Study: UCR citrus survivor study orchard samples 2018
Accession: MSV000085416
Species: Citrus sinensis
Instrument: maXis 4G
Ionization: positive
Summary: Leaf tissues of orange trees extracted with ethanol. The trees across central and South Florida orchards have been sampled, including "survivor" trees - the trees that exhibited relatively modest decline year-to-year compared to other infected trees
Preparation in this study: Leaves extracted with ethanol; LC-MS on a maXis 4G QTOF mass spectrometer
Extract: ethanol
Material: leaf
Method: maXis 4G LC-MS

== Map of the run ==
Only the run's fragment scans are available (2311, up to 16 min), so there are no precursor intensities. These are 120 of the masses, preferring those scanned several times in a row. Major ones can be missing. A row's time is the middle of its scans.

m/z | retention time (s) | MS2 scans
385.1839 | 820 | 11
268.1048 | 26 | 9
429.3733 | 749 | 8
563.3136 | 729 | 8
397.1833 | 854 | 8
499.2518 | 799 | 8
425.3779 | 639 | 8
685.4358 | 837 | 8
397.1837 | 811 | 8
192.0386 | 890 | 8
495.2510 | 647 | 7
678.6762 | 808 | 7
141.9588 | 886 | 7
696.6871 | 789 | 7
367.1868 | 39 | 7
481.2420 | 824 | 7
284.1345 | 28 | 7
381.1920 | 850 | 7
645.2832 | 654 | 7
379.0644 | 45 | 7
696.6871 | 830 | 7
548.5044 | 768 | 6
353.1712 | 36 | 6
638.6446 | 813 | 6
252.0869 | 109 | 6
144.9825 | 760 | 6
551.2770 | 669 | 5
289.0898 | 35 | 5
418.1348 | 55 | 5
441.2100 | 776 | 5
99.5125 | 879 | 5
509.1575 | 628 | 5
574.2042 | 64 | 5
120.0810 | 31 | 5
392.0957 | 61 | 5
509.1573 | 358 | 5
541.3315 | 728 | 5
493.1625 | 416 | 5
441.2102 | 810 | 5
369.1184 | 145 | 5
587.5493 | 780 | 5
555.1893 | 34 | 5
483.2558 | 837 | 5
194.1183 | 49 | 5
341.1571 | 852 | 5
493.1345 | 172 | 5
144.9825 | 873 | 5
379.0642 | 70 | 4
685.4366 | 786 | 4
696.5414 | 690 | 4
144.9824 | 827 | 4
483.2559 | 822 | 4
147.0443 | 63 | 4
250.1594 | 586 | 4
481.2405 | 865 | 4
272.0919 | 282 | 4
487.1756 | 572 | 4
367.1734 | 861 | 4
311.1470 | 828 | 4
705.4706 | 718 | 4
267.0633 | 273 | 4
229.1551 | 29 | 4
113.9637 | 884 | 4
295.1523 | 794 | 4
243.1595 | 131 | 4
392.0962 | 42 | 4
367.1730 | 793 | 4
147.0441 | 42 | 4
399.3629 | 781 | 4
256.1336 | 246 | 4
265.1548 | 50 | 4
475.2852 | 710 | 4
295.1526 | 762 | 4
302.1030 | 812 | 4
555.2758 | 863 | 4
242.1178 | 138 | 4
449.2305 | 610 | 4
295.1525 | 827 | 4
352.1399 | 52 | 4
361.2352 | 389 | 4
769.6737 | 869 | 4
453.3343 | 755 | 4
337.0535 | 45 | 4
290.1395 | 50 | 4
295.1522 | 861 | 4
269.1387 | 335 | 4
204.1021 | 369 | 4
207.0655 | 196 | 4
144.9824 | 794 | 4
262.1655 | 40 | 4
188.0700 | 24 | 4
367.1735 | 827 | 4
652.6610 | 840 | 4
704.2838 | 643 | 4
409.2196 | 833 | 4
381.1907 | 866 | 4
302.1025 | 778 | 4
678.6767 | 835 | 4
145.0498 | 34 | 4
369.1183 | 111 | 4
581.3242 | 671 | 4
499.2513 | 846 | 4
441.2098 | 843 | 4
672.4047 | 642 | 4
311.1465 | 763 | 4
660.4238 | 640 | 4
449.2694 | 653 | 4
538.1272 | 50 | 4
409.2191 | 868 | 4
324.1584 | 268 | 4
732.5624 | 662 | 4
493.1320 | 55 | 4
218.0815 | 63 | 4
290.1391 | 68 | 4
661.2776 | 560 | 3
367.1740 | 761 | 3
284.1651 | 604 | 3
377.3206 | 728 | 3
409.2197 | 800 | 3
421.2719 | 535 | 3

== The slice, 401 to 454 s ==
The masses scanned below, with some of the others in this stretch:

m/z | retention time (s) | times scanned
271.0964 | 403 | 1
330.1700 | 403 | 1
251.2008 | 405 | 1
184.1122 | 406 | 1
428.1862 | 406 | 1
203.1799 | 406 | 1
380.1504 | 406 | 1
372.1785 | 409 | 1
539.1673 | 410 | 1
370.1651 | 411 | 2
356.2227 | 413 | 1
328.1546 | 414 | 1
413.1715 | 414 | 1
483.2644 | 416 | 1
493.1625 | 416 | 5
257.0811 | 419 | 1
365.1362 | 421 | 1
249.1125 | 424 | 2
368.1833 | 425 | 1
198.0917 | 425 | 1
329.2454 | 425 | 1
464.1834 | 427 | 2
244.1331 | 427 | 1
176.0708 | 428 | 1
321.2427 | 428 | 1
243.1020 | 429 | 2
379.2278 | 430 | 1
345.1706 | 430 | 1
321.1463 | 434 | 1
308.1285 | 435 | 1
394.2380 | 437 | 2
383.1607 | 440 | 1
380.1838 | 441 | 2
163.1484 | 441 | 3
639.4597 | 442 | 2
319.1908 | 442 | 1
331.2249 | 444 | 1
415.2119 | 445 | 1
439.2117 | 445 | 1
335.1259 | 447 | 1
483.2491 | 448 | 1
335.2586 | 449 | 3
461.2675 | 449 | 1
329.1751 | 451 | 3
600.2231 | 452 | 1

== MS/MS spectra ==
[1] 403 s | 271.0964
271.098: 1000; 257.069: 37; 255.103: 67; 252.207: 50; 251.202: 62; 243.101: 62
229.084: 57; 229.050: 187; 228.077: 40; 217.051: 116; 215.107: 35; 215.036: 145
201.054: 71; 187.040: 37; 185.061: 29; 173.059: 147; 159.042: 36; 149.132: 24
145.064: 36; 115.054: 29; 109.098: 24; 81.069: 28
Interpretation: Ion C16H15O4+, likely [M+H]+ of C16H14O4; structure open.

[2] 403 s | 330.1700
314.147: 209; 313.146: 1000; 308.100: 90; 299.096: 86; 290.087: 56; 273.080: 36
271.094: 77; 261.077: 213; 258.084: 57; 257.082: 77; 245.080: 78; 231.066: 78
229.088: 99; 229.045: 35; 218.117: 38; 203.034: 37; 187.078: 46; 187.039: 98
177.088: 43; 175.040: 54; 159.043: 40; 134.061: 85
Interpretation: Tentative composition C19H24NO4+.

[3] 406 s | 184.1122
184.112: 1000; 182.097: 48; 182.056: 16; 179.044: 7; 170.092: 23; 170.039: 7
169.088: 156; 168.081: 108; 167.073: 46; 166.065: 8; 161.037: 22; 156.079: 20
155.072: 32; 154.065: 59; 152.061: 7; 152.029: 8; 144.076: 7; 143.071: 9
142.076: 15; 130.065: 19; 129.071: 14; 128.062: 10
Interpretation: Ion C13H14N+, likely [M+H]+ of C13H13N; structure open. (p = 0.74).
Assigned peaks:
184.112 precursor
169.088 C12H11N+•
168.081 C12H10N+
154.065 C11H8N+
130.065 C9H8N+

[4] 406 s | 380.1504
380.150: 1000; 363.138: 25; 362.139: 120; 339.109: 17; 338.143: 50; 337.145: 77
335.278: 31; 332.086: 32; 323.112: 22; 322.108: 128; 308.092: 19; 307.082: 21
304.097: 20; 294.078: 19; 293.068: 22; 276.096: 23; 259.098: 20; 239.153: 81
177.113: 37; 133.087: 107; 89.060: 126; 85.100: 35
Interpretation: Tentative composition C22H22NO5+.

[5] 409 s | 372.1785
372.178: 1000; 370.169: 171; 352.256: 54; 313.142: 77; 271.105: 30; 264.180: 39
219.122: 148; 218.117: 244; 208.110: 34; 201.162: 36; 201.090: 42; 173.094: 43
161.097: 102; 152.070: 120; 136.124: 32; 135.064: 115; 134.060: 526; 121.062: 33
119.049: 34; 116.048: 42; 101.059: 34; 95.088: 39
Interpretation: Tentative composition C19H27NNaO5+. (p = 0.76).
Assigned peaks:
372.178 precursor
313.142 C17H22NaO4+
218.117 C13H16NO2+
208.110 C13H15NNa+
201.090 C11H14NaO2+
173.094 C10H14NaO+
152.070 C8H10NO2+
134.060 C8H8NO+
121.062 C6H10NaO+
119.049 C8H7O+
116.048 C6H7NNa+
101.059 C5H9O2+

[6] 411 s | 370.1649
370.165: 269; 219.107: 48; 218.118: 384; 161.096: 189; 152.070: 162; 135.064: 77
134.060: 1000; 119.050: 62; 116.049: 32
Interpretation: The ion is C21H24NO5+. (p = 0.99).
Assigned peaks:
370.165 precursor
218.118 C13H16NO2+
161.096 C11H13O+
152.070 C8H10NO2+
134.060 C8H8NO+
119.050 C8H7O+

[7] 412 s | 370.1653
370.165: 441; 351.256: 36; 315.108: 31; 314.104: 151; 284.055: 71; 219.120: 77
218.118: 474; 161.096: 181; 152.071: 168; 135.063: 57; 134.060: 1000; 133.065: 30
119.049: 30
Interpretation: The ion is C21H24NO5+. (p = 0.99).
Assigned peaks:
370.165 precursor
314.104 C17H16NO5+
284.055 C15H10NO5+
218.118 C13H16NO2+
161.096 C11H13O+
152.071 C8H10NO2+
134.060 C8H8NO+

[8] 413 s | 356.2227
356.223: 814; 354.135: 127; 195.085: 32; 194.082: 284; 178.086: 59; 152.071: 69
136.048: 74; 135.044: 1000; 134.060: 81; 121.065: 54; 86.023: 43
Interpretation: The ion is C22H30NO3+. (p = 0.93).
Assigned peaks:
356.223 precursor
194.082 C10H12NO3+
178.086 C10H12NO2+
152.071 C8H10NO2+
135.044 C8H7O2+
134.060 C8H8NO+
121.065 C8H9O+
86.023 C3H4NO2+

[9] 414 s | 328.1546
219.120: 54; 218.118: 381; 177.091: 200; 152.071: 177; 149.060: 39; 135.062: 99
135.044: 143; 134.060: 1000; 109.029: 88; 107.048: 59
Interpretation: The ion is C19H22NO4+. (p = 1.00).
Assigned peaks:
218.118 C13H16NO2+
177.091 C11H13O2+
152.071 C8H10NO2+
135.044 C8H7O2+
134.060 C8H8NO+
109.029 C6H5O2+

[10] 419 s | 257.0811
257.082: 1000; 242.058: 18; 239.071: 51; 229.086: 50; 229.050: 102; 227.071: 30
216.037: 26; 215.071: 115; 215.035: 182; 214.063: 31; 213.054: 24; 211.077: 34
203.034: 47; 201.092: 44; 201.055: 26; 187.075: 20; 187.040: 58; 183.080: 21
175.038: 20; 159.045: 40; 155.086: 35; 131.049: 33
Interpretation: The ion is C15H13O4+. (p = 1.00).
Assigned peaks:
257.082 precursor
242.058 C14H10O4+•
239.071 C15H11O3+
229.086 C14H13O3+
229.050 C13H9O4+
227.071 C14H11O3+
215.071 C13H11O3+
215.035 C12H7O4+
214.063 C13H10O3+•
213.054 C13H9O3+
211.077 C14H11O2+
203.034 C11H7O4+
201.092 C13H13O2+
201.055 C12H9O3+
187.075 C12H11O2+
187.040 C11H7O3+
183.080 C13H11O+
159.045 C10H7O2+
155.086 C12H11+
131.049 C9H7O+

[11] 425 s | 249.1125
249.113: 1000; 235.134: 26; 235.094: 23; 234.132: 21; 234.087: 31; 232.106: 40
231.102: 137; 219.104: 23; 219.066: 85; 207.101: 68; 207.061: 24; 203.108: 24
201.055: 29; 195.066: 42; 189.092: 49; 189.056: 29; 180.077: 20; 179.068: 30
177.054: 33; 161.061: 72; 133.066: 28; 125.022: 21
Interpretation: Ion C14H17O4+, likely [M+H]+ of C14H16O4; structure open. (p = 0.96).
Assigned peaks:
249.113 precursor
231.102 C14H15O3+
219.066 C12H11O4+
207.101 C12H15O3+
203.108 C13H15O2+
201.055 C12H9O3+
195.066 C10H11O4+
189.092 C12H13O2+
189.056 C11H9O3+
177.054 C10H9O3+

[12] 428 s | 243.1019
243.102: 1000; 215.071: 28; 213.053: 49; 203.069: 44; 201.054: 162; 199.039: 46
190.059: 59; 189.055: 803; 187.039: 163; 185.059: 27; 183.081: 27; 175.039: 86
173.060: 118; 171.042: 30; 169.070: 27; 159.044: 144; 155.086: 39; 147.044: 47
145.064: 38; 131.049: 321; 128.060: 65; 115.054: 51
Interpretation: The ion is C15H15O3+. (p = 1.00). Class: Coumarins and derivatives.
Assigned peaks:
243.102 precursor
201.054 C12H9O3+
199.039 C12H7O3+
189.055 C11H9O3+
187.039 C11H7O3+
175.039 C10H7O3+
173.060 C11H9O2+
159.044 C10H7O2+
155.086 C12H11+
147.044 C9H7O2+
131.049 C9H7O+
115.054 C9H7+

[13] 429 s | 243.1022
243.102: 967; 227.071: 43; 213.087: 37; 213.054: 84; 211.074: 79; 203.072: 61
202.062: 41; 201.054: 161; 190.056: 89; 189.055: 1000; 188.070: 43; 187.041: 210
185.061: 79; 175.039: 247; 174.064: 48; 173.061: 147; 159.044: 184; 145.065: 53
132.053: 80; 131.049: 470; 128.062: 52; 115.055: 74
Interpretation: The ion is C15H15O3+. (p = 1.00). Class: Coumarins and derivatives.
Assigned peaks:
243.102 precursor
227.071 C14H11O3+
213.054 C13H9O3+
201.054 C12H9O3+
189.055 C11H9O3+
175.039 C10H7O3+
173.061 C11H9O2+
159.044 C10H7O2+
145.065 C10H9O+
131.049 C9H7O+
115.055 C9H7+

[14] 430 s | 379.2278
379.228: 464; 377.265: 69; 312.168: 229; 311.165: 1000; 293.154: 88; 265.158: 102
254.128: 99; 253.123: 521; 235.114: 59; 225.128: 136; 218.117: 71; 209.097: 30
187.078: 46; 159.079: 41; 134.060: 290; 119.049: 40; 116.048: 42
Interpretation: Tentative composition C25H31O3+. (p = 0.83).
Assigned peaks:
379.228 precursor
311.165 C20H23O3+
293.154 C20H21O2+
265.158 C19H21O+
253.123 C17H17O2+
225.128 C16H17O+
119.049 C8H7O+

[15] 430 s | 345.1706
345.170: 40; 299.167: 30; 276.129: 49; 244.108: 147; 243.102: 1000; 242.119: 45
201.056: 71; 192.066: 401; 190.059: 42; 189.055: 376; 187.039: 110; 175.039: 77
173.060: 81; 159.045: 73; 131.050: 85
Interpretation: Ion C20H25O5+, likely [M+H]+ of C20H24O5; structure open. (p = 0.94).
Assigned peaks:
345.170 precursor
243.102 C15H15O3+
201.056 C12H9O3+
189.055 C11H9O3+
187.039 C11H7O3+
175.039 C10H7O3+
173.060 C11H9O2+
159.045 C10H7O2+
Candidates for C20H24O5 [M+H]+, with the chance of each:
C=C(C)C(COC(=O)CC(C)C)c1c(OC)ccc2ccc(=O)oc12 7%
COc1ccc2ccc(=O)oc2c1CC=C(C)COC(=O)CC(C)C 5%
not listed 88%

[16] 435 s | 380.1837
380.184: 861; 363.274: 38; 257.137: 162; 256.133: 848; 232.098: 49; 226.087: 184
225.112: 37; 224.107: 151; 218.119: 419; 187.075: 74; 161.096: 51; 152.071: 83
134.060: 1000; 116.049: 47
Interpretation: Ion C21H27NNaO4+, likely [M+Na]+ of C21H27NO4; structure open. (p = 0.92).
Assigned peaks:
380.184 precursor
256.133 C16H18NO2+
226.087 C14H12NO2+
224.107 C15H14NO+
218.119 C13H16NO2+
187.075 C12H11O2+
161.096 C11H13O+
152.071 C8H10NO2+
134.060 C8H8NO+
116.049 C8H6N+
Candidates for C21H27NO4 [M+Na]+, with the chance of each:
C=C(C)C(Cc1c(OC)c2ccccc2n(C)c1=O)OC(=O)CC(C)C (in silico) 9%
CCCCC(=O)OC1C=CC23CCN(C)c4ccc(OC)c(c42)OC3C1 8%
not listed 83%

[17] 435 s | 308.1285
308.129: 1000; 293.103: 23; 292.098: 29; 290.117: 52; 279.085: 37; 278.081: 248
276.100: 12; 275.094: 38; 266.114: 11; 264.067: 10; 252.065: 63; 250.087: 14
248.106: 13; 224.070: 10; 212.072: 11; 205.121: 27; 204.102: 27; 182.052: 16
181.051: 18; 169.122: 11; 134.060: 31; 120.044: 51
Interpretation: Ion C19H18NO3+, likely [M+H]+ of C19H17NO3; structure open. (p = 0.94). Class: Quinolines and derivatives.
Assigned peaks:
308.129 precursor
292.098 C18H14NO3+
290.117 C19H16NO2+
278.081 C17H12NO3+
275.094 C18H13NO2+•
252.065 C15H10NO3+
250.087 C16H12NO2+
212.072 C13H10NO2+
204.102 C12H14NO2+
134.060 C8H8NO+
120.044 C7H6NO+
Candidates for C19H17NO3 [M+H]+, with the chance of each:
Noracronycine, Cn1c2ccccc2c(=O)c2c(O)cc3c(c21)C=CC(C)(C)O3 24%
Rutacridone, C=C(C)C1Cc2c(cc(O)c3c(=O)c4ccccc4n(C)c23)O1 14%
not listed 62%

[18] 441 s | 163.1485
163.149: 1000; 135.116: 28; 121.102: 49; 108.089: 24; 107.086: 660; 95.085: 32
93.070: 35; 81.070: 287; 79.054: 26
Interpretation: The ion is C12H19+. (p = 1.00).
Assigned peaks:
163.149 precursor
135.116 C10H15+
121.102 C9H13+
107.086 C8H11+
95.085 C7H11+
93.070 C7H9+
81.070 C6H9+

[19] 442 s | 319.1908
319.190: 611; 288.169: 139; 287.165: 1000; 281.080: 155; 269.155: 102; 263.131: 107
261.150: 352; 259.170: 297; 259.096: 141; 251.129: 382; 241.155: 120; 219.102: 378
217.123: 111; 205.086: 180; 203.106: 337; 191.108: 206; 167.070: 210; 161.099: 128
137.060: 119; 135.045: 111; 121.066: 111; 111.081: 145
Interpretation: Ion C19H27O4+, likely [M+H]+ of C19H26O4; structure open. (p = 0.92).
Assigned peaks:
319.190 precursor
287.165 C18H23O3+
269.155 C18H21O2+
261.150 C16H21O3+
259.170 C17H23O2+
251.129 C14H19O4+
219.102 C13H15O3+
217.123 C14H17O2+
205.086 C12H13O3+
191.108 C12H15O2+
167.070 C9H11O3+
137.060 C8H9O2+
135.045 C8H7O2+
121.066 C8H9O+
111.081 C7H11O+

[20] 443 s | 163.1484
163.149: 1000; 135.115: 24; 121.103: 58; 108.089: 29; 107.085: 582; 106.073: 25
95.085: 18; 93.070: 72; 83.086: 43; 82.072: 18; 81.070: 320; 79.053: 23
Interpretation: The ion is C12H19+. (p = 1.00).
Assigned peaks:
163.149 precursor
107.085 C8H11+
93.070 C7H9+
83.086 C6H11+
81.070 C6H9+

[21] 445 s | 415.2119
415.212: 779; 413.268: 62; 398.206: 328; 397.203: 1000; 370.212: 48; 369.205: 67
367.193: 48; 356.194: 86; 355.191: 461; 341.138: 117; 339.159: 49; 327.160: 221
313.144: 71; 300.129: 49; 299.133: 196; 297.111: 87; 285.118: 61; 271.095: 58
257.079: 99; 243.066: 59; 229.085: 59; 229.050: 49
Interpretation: Ion C24H31O6+, likely [M+H]+ of C24H30O6; structure open. (p = 0.96).
Assigned peaks:
415.212 precursor
397.203 C24H29O5+
355.191 C22H27O4+
341.138 C20H21O5+
339.159 C21H23O4+
327.160 C20H23O4+
313.144 C19H21O4+
229.050 C13H9O4+

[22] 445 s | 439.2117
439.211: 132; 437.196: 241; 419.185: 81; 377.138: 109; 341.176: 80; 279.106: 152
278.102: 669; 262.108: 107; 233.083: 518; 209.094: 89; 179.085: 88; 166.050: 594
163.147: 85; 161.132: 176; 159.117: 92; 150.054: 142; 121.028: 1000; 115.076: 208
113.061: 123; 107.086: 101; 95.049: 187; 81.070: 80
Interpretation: Tentative composition C26H31O6+.

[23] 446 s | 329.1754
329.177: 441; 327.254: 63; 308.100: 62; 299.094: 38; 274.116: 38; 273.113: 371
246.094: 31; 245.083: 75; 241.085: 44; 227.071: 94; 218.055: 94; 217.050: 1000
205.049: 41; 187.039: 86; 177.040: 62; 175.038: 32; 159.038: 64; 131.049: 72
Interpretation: Ion C20H25O4+, likely [M+H]+ of C20H24O4; structure open. (p = 0.91).
Assigned peaks:
329.177 precursor
241.085 C15H13O3+
227.071 C14H11O3+
217.050 C12H9O4+
205.049 C11H9O4+
187.039 C11H7O3+
131.049 C9H7O+

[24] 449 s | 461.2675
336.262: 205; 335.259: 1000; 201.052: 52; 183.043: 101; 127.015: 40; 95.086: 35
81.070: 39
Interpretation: Ion C23H42O7P+, likely [M+H]+ of C23H41O7P; structure open. (p = 1.00). Class: Glycerophospholipids.
Assigned peaks:
335.259 C21H35O3+
201.052 C5H14O6P+
183.043 C5H12O5P+
127.015 C2H8O4P+
Candidates for C23H41O7P [M+H]+, with the chance of each:
CCC=CCC=CCC=CCCCCCCCC(=O)OCC(O)COP(=O)(O)OCC 44%
CCC=CCC=CCC=CCCCCCCCC(=O)OC(CO)COP(=O)(O)OCC (in silico) 4%
not listed 52%

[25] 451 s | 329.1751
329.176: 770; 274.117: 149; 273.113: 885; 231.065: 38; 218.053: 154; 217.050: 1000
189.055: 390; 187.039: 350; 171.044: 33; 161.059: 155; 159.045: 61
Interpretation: Ion C20H25O4+, likely [M+H]+ of C20H24O4; structure open. (p = 0.96).
Assigned peaks:
329.176 precursor
273.113 C16H17O4+
217.050 C12H9O4+
189.055 C11H9O3+
187.039 C11H7O3+
161.059 C10H9O2+
159.045 C10H7O2+

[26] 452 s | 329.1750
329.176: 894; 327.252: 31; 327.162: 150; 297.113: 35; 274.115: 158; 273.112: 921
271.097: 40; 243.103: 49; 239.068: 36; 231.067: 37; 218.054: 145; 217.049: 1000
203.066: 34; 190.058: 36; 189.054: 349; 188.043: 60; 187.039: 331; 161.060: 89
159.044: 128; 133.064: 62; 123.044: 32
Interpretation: Ion C20H25O4+, likely [M+H]+ of C20H24O4; structure open. (p = 0.98).
Assigned peaks:
329.176 precursor
273.112 C16H17O4+
217.049 C12H9O4+
189.054 C11H9O3+
187.039 C11H7O3+
161.060 C10H9O2+
159.044 C10H7O2+
133.064 C9H9O+

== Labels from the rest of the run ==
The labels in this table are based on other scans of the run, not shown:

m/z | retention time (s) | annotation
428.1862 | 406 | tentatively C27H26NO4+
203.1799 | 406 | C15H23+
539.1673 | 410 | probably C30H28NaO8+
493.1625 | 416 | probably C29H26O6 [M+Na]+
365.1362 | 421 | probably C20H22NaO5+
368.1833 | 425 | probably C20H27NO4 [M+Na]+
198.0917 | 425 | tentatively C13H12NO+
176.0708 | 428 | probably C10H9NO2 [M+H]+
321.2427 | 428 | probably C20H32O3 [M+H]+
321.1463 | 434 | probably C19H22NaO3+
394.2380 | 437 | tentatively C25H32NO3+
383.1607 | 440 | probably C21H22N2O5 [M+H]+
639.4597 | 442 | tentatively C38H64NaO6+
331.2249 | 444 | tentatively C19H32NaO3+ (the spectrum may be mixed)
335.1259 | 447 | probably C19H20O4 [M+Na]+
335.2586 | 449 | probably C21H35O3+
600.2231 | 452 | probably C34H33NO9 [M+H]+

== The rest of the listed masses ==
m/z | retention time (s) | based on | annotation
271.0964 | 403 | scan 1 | probably C16H14O4 [M+H]+
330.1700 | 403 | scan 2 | tentatively C19H24NO4+
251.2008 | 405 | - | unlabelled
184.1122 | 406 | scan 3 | probably C13H13N [M+H]+
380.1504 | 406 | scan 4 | tentatively C22H22NO5+
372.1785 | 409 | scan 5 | tentatively C19H27NNaO5+
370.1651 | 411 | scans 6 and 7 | C21H24NO5+
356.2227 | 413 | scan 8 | C22H30NO3+
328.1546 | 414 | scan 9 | C19H22NO4+
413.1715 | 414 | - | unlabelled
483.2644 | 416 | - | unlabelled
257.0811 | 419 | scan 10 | C15H13O4+
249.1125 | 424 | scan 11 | probably C14H16O4 [M+H]+
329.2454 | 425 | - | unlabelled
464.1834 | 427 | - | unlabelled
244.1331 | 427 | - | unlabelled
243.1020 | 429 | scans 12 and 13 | C15H15O3+
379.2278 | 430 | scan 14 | tentatively C25H31O3+
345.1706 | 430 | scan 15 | probably C20H24O5 [M+H]+
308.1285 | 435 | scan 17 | probably C19H17NO3 [M+H]+
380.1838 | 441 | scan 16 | probably C21H27NO4 [M+Na]+
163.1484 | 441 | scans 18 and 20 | C12H19+
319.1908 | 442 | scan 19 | probably C19H26O4 [M+H]+
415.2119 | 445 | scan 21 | probably C24H30O6 [M+H]+
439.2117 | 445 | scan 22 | tentatively C26H31O6+
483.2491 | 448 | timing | probably [M+Na]+ of the molecule that gives 461.2675 (C23H41O7P)
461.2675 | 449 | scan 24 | probably C23H41O7P [M+H]+
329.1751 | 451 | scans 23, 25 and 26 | probably C20H24O4 [M+H]+

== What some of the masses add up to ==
- At 449 s, 2 masses probably come from one molecule, C23H41O7P: 461.2675 [M+H]+ and 483.2491 [M+Na]+.